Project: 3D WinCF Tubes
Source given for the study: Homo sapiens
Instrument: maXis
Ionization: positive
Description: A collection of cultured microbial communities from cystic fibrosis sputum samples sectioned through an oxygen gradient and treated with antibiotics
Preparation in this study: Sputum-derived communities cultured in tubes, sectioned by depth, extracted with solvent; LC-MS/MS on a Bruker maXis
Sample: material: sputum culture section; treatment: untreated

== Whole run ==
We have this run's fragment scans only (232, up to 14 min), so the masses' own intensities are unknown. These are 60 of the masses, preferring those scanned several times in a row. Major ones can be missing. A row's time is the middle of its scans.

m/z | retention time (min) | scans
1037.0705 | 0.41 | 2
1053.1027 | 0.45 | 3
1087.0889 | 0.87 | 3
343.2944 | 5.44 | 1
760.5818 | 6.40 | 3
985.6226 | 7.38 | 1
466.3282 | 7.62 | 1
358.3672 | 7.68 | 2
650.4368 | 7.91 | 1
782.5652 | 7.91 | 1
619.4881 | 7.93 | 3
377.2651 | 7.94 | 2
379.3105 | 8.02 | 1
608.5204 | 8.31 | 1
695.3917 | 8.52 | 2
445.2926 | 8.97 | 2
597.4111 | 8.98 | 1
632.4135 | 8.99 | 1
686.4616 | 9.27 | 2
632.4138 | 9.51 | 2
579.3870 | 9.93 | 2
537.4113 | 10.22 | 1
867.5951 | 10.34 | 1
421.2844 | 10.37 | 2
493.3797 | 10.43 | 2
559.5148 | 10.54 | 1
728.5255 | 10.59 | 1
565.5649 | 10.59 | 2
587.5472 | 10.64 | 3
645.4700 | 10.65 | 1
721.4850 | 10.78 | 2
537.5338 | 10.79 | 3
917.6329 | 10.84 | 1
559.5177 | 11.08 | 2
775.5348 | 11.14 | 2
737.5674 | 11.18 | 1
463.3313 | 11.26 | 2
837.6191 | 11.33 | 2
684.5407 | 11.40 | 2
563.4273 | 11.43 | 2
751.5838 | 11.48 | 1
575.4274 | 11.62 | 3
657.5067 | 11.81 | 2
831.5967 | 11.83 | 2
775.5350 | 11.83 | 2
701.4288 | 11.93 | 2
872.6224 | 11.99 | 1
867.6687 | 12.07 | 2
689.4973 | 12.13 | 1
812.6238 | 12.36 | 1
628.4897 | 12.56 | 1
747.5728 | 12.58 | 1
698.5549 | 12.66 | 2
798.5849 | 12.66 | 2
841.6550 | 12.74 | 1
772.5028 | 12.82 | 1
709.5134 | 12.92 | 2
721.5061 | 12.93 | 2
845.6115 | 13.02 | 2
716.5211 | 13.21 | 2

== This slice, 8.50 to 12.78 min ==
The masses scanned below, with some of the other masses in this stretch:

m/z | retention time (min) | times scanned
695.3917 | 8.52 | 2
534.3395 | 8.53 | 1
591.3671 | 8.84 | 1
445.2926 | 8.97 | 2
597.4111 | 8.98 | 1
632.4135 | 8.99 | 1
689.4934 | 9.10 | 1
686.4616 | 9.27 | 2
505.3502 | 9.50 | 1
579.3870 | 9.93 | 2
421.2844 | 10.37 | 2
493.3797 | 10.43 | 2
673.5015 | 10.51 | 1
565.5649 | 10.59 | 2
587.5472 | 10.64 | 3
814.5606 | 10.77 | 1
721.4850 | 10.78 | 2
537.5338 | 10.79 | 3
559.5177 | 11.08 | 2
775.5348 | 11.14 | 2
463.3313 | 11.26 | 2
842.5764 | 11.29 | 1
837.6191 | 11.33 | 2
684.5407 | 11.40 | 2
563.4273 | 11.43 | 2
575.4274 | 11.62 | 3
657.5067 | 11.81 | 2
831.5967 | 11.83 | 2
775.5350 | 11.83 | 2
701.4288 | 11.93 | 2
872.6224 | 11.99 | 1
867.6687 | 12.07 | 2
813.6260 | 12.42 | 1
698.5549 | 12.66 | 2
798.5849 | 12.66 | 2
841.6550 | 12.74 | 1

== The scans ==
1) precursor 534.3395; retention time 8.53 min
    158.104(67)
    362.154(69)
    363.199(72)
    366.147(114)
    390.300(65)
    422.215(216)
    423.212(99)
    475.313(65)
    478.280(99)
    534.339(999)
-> No annotation.

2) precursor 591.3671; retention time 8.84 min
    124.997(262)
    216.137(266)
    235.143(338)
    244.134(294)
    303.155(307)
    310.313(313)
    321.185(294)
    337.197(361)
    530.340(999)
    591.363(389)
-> Unknown.

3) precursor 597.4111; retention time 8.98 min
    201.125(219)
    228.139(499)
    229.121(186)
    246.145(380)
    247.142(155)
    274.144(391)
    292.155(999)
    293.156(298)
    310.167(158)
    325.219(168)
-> Ranked ion formulas (unconfirmed): C32H57N2O8+, score 0.19.

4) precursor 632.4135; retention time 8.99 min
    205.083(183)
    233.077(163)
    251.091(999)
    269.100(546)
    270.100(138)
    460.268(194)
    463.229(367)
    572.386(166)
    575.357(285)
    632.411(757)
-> Ion formula probably C36H58NO8+. Confidence 0.71.
Annotated peaks: 251.091 C13H15O5+; 269.100 C13H17O6+; 460.268 C26H38NO6+; 463.229 C25H35O8+; 575.357 C33H51O8+ loss of C3H7N; 632.411 C36H58NO8+ precursor

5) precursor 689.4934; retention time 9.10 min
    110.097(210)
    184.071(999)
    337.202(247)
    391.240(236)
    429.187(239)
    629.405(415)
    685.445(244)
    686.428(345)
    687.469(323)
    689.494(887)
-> Fragments with one fitting formula: 110.097 C7H12N+.

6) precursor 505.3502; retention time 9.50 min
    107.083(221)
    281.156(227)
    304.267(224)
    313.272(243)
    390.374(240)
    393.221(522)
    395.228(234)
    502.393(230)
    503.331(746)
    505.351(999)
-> No annotation.

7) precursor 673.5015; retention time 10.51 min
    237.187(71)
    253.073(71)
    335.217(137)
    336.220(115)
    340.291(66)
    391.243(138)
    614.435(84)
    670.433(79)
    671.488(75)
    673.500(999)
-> Ion formula probably C39H70NaO7+. This spectrum alone may not be enough to confirm it.

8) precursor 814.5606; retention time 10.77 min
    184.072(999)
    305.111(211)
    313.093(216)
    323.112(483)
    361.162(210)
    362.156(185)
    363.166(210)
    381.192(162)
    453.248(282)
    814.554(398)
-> Ion formula probably C44H81NO10P+. Confidence 0.64.
Annotated peaks: 305.111 C13H22O6P+; 814.554 C44H81NO10P+ precursor

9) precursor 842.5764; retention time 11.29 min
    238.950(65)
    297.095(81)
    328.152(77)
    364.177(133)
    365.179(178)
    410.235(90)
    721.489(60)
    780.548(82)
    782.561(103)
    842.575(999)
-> Unassigned.

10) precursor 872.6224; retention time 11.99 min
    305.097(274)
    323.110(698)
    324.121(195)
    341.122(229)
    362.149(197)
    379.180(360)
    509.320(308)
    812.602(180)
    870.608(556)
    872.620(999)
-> Losses from the precursor: C2H4O2 to 812.602.

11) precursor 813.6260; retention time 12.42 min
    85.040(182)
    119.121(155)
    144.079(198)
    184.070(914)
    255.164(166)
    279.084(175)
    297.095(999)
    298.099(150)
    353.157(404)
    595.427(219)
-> Ion formula probably C46H87NO8P+. What was isolated is the M+1 isotope of that ion.

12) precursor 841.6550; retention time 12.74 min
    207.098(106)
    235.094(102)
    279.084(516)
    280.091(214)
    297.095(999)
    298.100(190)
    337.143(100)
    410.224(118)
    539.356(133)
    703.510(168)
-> Ion formula probably C52H89O8+. Confidence 0.57.
Annotated peaks: 235.094 C13H15O4+; 279.084 C14H15O6+; 297.095 C14H17O7+; 337.143 C21H21O4+; 539.356 C30H51O8+; 703.510 C42H71O8+

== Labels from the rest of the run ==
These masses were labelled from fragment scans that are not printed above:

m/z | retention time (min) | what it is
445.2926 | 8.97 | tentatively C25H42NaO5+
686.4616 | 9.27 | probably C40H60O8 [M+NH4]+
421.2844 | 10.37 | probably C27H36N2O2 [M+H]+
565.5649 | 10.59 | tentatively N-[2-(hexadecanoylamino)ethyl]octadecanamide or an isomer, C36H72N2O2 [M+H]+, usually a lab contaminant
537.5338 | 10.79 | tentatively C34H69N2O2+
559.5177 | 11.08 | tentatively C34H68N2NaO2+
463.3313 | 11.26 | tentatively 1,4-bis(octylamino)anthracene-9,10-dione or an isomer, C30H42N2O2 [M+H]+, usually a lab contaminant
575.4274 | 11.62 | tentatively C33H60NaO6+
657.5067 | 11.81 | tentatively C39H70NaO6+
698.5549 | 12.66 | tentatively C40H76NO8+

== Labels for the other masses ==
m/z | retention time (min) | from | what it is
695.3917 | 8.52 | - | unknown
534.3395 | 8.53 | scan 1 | unknown
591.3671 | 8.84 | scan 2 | unknown
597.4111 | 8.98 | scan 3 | unknown
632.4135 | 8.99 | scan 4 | tentatively C36H58NO8+
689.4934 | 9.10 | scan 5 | unknown
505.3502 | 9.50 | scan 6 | unknown
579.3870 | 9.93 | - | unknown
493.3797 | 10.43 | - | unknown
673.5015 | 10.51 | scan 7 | tentatively C39H70NaO7+
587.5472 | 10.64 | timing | probably [M+Na]+ of the molecule that gives 565.5649 (tentatively N-[2-(hexadecanoylamino)ethyl]octadecanamide or an isomer), usually a lab contaminant
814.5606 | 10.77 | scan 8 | tentatively C44H81NO10P+
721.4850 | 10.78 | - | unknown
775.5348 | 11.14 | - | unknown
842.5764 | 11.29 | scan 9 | unknown
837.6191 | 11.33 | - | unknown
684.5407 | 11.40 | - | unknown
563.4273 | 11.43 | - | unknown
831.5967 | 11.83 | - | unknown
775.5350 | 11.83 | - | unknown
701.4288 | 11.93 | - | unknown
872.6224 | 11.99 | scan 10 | unknown
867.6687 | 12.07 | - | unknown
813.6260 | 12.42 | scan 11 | perhaps an isotope peak of C46H87NO8P+
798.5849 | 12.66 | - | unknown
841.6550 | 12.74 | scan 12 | tentatively C52H89O8+

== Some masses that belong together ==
- At 10.59 min, 2 masses probably come from one molecule, tentatively N-[2-(hexadecanoylamino)ethyl]octadecanamide or an isomer (C36H72N2O2), usually a lab contaminant: 565.5649 [M+H]+ and 587.5472 [M+Na]+.